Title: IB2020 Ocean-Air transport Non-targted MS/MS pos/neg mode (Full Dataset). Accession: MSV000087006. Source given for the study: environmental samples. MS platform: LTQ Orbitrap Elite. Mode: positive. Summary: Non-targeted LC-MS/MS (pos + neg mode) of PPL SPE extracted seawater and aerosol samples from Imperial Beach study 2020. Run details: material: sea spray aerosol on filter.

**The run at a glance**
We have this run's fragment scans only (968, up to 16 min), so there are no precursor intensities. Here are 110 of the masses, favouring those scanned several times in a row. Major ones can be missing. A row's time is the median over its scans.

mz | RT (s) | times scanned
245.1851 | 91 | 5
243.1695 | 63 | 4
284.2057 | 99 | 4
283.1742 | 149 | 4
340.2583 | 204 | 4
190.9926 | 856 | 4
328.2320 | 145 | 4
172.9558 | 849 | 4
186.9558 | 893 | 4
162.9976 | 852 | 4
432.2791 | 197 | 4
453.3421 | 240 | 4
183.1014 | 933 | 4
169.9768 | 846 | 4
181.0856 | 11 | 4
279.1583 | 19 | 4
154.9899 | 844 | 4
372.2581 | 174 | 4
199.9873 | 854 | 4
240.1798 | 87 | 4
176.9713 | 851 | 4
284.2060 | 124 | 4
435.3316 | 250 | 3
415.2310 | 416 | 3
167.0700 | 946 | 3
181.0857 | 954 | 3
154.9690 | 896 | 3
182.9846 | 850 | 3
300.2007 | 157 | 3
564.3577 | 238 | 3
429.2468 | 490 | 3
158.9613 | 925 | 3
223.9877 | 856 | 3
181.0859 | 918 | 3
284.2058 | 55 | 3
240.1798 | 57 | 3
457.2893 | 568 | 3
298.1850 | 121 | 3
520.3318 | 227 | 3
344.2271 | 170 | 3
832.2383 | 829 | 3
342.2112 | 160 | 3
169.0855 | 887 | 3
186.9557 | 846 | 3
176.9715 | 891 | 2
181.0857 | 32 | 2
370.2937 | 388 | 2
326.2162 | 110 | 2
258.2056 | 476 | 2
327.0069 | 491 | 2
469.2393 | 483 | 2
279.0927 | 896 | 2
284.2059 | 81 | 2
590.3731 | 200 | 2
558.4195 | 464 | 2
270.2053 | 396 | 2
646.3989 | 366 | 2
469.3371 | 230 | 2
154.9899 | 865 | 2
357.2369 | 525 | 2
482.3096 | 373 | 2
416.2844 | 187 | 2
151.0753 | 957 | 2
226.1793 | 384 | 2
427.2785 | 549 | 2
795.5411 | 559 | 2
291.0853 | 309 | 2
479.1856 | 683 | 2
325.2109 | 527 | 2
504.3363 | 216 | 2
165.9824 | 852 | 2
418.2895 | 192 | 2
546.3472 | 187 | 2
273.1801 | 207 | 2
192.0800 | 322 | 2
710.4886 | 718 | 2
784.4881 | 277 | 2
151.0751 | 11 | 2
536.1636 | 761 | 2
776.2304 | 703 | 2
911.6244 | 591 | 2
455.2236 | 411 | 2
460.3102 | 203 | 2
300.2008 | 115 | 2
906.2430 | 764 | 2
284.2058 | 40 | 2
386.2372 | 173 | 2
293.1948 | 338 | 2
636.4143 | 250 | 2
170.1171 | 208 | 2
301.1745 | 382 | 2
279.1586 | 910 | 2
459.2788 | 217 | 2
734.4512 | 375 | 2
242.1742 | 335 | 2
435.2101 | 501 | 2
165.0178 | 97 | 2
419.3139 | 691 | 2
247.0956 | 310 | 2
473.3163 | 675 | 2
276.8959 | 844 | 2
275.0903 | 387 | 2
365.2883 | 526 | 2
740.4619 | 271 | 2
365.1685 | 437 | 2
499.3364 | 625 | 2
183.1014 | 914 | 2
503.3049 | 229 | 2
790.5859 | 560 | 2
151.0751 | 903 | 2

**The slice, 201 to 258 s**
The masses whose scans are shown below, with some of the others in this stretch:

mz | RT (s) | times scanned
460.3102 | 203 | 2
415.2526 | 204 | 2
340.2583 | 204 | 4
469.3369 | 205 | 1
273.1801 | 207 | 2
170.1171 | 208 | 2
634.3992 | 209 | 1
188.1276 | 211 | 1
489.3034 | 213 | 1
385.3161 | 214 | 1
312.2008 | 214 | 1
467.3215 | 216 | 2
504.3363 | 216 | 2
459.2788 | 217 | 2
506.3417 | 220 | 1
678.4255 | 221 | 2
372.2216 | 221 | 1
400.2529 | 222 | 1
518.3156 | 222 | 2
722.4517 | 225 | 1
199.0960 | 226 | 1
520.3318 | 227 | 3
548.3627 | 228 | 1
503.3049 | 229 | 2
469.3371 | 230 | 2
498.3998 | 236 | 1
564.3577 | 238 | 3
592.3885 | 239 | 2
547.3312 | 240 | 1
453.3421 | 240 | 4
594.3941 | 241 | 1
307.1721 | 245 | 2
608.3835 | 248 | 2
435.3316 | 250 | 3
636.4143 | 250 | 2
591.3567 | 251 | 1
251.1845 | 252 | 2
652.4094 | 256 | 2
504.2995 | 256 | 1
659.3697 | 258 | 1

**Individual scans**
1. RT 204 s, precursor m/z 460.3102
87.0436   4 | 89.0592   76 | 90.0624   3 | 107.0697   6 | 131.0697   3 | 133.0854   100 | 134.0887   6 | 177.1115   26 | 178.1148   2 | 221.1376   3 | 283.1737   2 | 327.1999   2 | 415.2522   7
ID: Tentatively PEG-10EO, CCOCCOCCOCCOCCOCCOCCOCCOCCOCCO (C20H42O10, [M+NH4]+).
Candidates for C20H42O10 [M+NH4]+, with the chance of each: 0.55 PEG-10EO, CCOCCOCCOCCOCCOCCOCCOCCOCCOCCO; 0.45 not listed

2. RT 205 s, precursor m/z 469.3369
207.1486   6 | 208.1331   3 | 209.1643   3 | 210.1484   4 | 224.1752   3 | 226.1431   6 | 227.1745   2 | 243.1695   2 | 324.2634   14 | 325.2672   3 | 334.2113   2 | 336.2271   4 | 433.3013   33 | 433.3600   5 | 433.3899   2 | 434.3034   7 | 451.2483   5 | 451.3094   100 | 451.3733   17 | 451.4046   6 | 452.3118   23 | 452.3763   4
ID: Ion formula C24H45N4O5+; adduct and structure open. A better scan would help confirm this. Some main peaks are unassigned, so the spectrum may be mixed.

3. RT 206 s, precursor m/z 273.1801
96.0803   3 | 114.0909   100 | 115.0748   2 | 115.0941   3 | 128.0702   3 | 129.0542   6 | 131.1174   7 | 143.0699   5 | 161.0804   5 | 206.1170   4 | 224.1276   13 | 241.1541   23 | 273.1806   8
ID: C13H25N2O4+; most likely C13H24N2O4 as [M+H]+. No structure assigned. Class: Fatty Acyls.
Candidates for C13H24N2O4 [M+H]+, with the chance of each: 0.07 NC(=O)CCCCCNC(=O)CCCCCC(=O)O (in silico); 0.05 COC(=O)CCCCC(=O)NCCCCCC(N)=O (in silico); 0.88 not listed

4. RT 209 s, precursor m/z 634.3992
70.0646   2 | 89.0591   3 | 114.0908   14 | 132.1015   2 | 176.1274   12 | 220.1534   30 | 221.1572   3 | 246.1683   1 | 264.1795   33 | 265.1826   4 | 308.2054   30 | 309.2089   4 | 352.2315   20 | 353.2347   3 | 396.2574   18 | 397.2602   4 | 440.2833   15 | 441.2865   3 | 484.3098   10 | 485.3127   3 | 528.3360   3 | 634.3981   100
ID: Tentative composition C28H60NO14+.
Candidates for C28H59NO14 [M+H]+, with the chance of each: 0.06 NCCOCCOCCOCCOCCOCCOCCOCCOCCOCCOCCOCCOCCOCCO; 0.06 OCCOCCOCCOCCOCCOCCOCCNCCOCCOCCOCCOCCOCCOCCO; 0.05 OCCOCCOCCOCCOCCOCCNCCOCCOCCOCCOCCOCCOCCOCCO; 0.83 not listed

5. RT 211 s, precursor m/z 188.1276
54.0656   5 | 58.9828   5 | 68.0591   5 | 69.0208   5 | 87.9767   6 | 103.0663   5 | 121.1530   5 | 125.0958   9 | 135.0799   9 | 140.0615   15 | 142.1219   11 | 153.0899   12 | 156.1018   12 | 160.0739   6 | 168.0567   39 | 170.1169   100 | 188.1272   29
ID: C9H18NO3+; most likely C9H17NO3 as [M+H]+. No structure assigned.

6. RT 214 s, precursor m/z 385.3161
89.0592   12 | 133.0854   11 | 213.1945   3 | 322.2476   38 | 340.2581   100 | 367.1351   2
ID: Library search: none. No confident formula. Neutral losses: C2H7N to 340.2581. Low-mass fragments fit 133.0854 C6H13O3+, 89.0592 C4H9O2+.

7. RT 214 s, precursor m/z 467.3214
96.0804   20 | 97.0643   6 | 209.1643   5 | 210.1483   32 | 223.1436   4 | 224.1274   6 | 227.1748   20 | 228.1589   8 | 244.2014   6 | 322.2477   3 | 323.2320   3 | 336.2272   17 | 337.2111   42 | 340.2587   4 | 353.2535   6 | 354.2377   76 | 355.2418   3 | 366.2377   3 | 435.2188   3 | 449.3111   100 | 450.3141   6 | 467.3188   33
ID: C24H43N4O5+; most likely C24H42N4O5 as [M+H]+. No structure assigned.

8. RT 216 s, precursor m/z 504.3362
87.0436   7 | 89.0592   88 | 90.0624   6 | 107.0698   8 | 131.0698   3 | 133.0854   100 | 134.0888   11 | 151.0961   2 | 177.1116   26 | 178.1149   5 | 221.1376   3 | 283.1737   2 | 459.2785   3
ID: Tentatively CCOCCOCCOCCOCCOCCOCCOCCOCCOCCOCCO (C22H46O11, [M+NH4]+).
Candidates for C22H46O11 [M+NH4]+, with the chance of each: 0.63 CCOCCOCCOCCOCCOCCOCCOCCOCCOCCOCCO; 0.03 OCCOCCOCCOCCOCCCCOCCOCCOCCOCCOCCO; 0.34 not listed

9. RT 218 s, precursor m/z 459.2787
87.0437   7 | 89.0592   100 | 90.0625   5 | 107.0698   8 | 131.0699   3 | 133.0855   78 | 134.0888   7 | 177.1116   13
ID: Likely decaethylene glycol, OCCOCCOCCOCCOCCOCCOCCOCCOCCOCCO (C20H42O11, [M+H]+).
Candidates for C20H42O11 [M+H]+, with the chance of each: 0.71 decaethylene glycol, OCCOCCOCCOCCOCCOCCOCCOCCOCCOCCO; 0.29 not listed

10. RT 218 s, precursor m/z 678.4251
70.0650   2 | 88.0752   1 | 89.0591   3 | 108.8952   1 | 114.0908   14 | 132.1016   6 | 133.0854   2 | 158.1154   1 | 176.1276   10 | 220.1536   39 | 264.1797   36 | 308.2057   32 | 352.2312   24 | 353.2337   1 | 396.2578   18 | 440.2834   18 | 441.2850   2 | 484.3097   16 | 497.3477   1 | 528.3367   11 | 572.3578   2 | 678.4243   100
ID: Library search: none. Candidate ion formulas, none certain: C30H64NO15+ 0.47. Low-mass fragments fit 133.0854 C6H13O3+, 132.1016 C6H14NO2+, 114.0908 C6H12NO+, 89.0591 C4H9O2+, 70.0650 C4H8N+.

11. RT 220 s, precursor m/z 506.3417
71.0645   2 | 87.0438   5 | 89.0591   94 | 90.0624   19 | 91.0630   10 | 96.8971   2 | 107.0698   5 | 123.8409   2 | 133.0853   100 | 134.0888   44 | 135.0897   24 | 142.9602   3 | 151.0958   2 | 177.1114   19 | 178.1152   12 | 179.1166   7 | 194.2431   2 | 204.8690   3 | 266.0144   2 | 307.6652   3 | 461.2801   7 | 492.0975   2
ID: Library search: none. No confident formula. Low-mass fragments fit 133.0853 C6H13O3+, 107.0698 C4H11O3+, 89.0591 C4H9O2+, 87.0438 C4H7O2+. Possible markers: 133.0853 (polyethylene glycol unit), 89.0591 (polyethylene glycol unit).

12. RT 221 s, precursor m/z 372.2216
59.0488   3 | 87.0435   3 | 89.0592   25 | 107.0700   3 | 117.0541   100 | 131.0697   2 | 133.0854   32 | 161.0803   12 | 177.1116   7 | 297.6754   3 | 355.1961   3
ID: Likely COC(=O)COCCOCCOCCOCCOCCOCCO (C15H30O9, [M+NH4]+).
Candidates for C15H30O9 [M+NH4]+, with the chance of each: 0.73 COC(=O)COCCOCCOCCOCCOCCOCCO; 0.05 O=C(O)CCOCCOCCOCCOCCOCCOCCO; 0.22 not listed

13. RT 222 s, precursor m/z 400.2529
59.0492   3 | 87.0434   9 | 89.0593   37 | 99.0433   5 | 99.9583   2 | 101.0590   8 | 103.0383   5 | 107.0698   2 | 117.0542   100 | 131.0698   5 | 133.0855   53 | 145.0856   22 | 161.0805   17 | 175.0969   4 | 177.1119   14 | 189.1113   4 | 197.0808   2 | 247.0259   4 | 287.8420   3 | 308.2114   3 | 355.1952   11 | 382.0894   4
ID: C17H38NO9+; most likely C17H34O9 as [M+NH4]+. No structure assigned.
Candidates for C17H34O9 [M+NH4]+, with the chance of each: 0.50 CCOCCOCCOCCOCCOCCOCCOCC(=O)OC; 0.14 CCOC(=O)CCOCCOCCOCCOCCOCCOCCO; 0.36 not listed

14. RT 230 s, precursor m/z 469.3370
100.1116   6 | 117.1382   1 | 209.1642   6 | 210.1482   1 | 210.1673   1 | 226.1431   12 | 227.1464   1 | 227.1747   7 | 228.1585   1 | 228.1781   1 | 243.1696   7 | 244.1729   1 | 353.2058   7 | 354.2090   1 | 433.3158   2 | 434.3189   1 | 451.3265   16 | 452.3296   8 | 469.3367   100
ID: C24H45N4O5+; most likely C24H44N4O5 as [M+H]+. No structure assigned.
Candidates for C24H44N4O5 [M+H]+, with the chance of each: 0.09 O=C1CCCCC(=O)NCCCCCCNC(=O)CC(O)CCC(=O)NCCCCCCN1 (in silico); 0.03 O=C1CCCCC(=O)NCCCCCCNC(=O)C(O)CCCC(=O)NCCCCCCN1 (in silico); 0.03 O=C1CCCCC(=O)NCCCCC(O)CNC(=O)CCCCC(=O)NCCCCCCN1 (in silico); 0.85 not listed

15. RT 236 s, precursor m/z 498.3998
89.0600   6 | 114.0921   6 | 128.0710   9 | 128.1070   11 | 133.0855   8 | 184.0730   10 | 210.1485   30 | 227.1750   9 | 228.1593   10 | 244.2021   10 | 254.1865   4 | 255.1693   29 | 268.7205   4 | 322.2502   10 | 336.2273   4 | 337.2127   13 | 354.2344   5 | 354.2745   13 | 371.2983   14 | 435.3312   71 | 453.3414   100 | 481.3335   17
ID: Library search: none. No confident formula. Neutral losses: C2H7N to 453.3414. Low-mass fragments fit 133.0855 C6H13O3+.

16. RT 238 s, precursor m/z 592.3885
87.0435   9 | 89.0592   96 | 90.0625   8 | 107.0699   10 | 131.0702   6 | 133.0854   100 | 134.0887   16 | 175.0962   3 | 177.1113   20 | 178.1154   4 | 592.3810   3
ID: C26H58NO13+; most likely C26H54O13 as [M+NH4]+. No structure assigned.
Candidates for C26H54O13 [M+NH4]+, with the chance of each: 0.43 CCOCCOCCOCCOCCOCCOCCOCCOCCOCCOCCOCCOCCO; 0.05 OCCOCCOCCOCCOCCOCCCCOCCOCCOCCOCCOCCOCCO; 0.52 not listed

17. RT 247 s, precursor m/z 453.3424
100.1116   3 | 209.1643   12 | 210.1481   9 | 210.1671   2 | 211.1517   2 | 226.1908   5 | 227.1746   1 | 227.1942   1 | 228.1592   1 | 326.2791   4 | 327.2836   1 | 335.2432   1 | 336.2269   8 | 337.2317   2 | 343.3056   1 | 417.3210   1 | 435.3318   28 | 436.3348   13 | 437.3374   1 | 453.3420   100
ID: Ion formula C24H45N4O4+; adduct and structure open.

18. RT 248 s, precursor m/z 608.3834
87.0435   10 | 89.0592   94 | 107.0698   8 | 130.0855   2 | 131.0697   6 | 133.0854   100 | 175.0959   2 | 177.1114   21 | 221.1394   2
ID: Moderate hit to HO-PEG13-OH, OCCOCCOCCOCCOCCOCCOCCOCCOCCOCCOCCOCCOCCO; C26H54O14 as [M+NH4]+. The formula is firmer than the structure.

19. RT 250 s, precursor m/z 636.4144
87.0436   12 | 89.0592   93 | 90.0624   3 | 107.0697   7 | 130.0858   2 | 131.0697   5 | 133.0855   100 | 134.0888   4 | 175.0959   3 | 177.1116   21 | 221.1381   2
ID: C28H62NO14+; most likely C28H58O14 as [M+NH4]+. No structure assigned.
Candidates for C28H58O14 [M+NH4]+, with the chance of each: 0.19 CCOCCOCCOCCOCCOCCOCCOCCOCCOCCOCCOCCOCCOCCO; 0.13 OCCOCCOCCOCCOCCOCCOCCCCOCCOCCOCCOCCOCCOCCO (in silico); 0.68 not listed

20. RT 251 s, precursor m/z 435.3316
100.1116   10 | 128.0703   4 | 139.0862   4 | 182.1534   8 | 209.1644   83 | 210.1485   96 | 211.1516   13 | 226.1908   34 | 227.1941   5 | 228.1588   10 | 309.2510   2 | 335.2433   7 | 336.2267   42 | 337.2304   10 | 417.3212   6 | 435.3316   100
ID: Tentative composition C24H43N4O3+.

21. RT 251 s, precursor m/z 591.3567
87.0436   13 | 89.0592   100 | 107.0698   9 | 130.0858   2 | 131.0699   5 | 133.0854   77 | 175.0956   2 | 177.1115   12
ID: Elutes with scan 18, and together they fit one molecule, C26H54O14, as [M+NH4]+ there and [M+H]+ here. Putatively HO-PEG13-OH (C26H54O14, [M+H]+): OCCOCCOCCOCCOCCOCCOCCOCCOCCOCCOCCOCCOCCO A positional isomer or stereoisomer could give the same spectrum.

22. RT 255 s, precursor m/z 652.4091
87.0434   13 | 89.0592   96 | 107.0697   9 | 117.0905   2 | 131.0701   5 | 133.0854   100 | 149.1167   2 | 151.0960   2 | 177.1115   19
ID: [M+NH4]+ of C28H58O15. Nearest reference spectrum HO-PEG14-OH, OCCOCCOCCOCCOCCOCCOCCOCCOCCOCCOCCOCCOCCOCCO; the fit is partial, so an isomer is as likely.

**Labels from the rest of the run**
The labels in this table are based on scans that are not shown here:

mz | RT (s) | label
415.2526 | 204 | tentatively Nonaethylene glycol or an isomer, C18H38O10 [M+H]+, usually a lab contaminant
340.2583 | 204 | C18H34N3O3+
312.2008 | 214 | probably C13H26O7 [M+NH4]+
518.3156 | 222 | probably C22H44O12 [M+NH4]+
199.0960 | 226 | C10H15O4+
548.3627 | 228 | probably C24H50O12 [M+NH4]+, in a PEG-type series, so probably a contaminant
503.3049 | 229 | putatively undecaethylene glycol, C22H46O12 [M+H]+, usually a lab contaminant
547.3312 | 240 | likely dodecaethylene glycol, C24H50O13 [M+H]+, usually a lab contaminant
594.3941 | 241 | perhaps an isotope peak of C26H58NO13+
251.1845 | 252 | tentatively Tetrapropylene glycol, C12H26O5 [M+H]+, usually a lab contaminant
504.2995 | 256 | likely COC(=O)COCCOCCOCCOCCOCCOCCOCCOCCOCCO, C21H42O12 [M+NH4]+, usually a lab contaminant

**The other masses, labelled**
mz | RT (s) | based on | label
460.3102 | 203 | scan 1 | tentatively PEG-10EO, C20H42O10 [M+NH4]+, usually a lab contaminant
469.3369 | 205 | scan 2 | probably C24H45N4O5+ (the spectrum may be mixed)
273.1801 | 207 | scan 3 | probably C13H24N2O4 [M+H]+
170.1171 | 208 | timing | probably [M+H-H2O]+ of the molecule that gives 188.1276 (C9H17NO3)
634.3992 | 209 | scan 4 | tentatively C28H60NO14+, in a PEG-type series, so probably a contaminant
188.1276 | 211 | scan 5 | probably C9H17NO3 [M+H]+
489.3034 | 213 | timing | probably [M+Na]+ of the molecule that gives 467.3215 (C24H42N4O5)
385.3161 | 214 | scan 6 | unknown
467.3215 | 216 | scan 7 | probably C24H42N4O5 [M+H]+
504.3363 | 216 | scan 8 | tentatively CCOCCOCCOCCOCCOCCOCCOCCOCCOCCOCCO, C22H46O11 [M+NH4]+, usually a lab contaminant
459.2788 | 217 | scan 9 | likely decaethylene glycol, C20H42O11 [M+H]+, usually a lab contaminant
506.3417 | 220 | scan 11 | unknown
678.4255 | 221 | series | likely a PEG-type polymer or detergent, one of a series with steps of C2H4O
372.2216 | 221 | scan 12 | likely COC(=O)COCCOCCOCCOCCOCCOCCO, C15H30O9 [M+NH4]+, usually a lab contaminant
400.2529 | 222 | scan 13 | probably C17H34O9 [M+NH4]+
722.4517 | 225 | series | likely a PEG-type polymer or detergent, one of a series with steps of C2H4O
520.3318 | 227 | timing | probably [M+NH4]+ of the molecule that gives 503.3049 (putatively undecaethylene glycol), usually a lab contaminant
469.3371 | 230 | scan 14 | probably C24H44N4O5 [M+H]+
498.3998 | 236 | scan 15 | unknown
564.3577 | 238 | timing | probably [M+NH4]+ of the molecule that gives 547.3312 (likely dodecaethylene glycol), usually a lab contaminant
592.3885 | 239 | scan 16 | probably C26H54O13 [M+NH4]+, in a PEG-type series, so probably a contaminant
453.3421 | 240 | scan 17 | C24H45N4O4+
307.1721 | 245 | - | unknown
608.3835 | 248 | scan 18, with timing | probably [M+NH4]+ of the molecule that gives 591.3567 (putatively HO-PEG13-OH), usually a lab contaminant
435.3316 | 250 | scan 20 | tentatively C24H43N4O3+
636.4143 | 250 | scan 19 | probably C28H58O14 [M+NH4]+, in a PEG-type series, so probably a contaminant
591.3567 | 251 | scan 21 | putatively HO-PEG13-OH, C26H54O14 [M+H]+, usually a lab contaminant
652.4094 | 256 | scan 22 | tentatively HO-PEG14-OH or an isomer, C28H58O15 [M+NH4]+, usually a lab contaminant
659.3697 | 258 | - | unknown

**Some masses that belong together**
- At 211 s, 2 masses probably come from one molecule, C9H17NO3: 188.1276 [M+H]+ and 170.1171 [M+H-H2O]+.
- At 216 s, 2 masses probably come from one molecule, C24H42N4O5: 467.3215 [M+H]+ and 489.3034 [M+Na]+.
- At 229 s, 2 masses probably come from one molecule, putatively undecaethylene glycol (C22H46O12), usually a lab contaminant: 503.3049 [M+H]+ and 520.3318 [M+NH4]+.
- At 240 s, 2 masses probably come from one molecule, likely dodecaethylene glycol (C24H50O13), usually a lab contaminant: 547.3312 [M+H]+ and 564.3577 [M+NH4]+.
- At 251 s, 2 masses probably come from one molecule, putatively HO-PEG13-OH (C26H54O14), usually a lab contaminant: 591.3567 [M+H]+ and 608.3835 [M+NH4]+.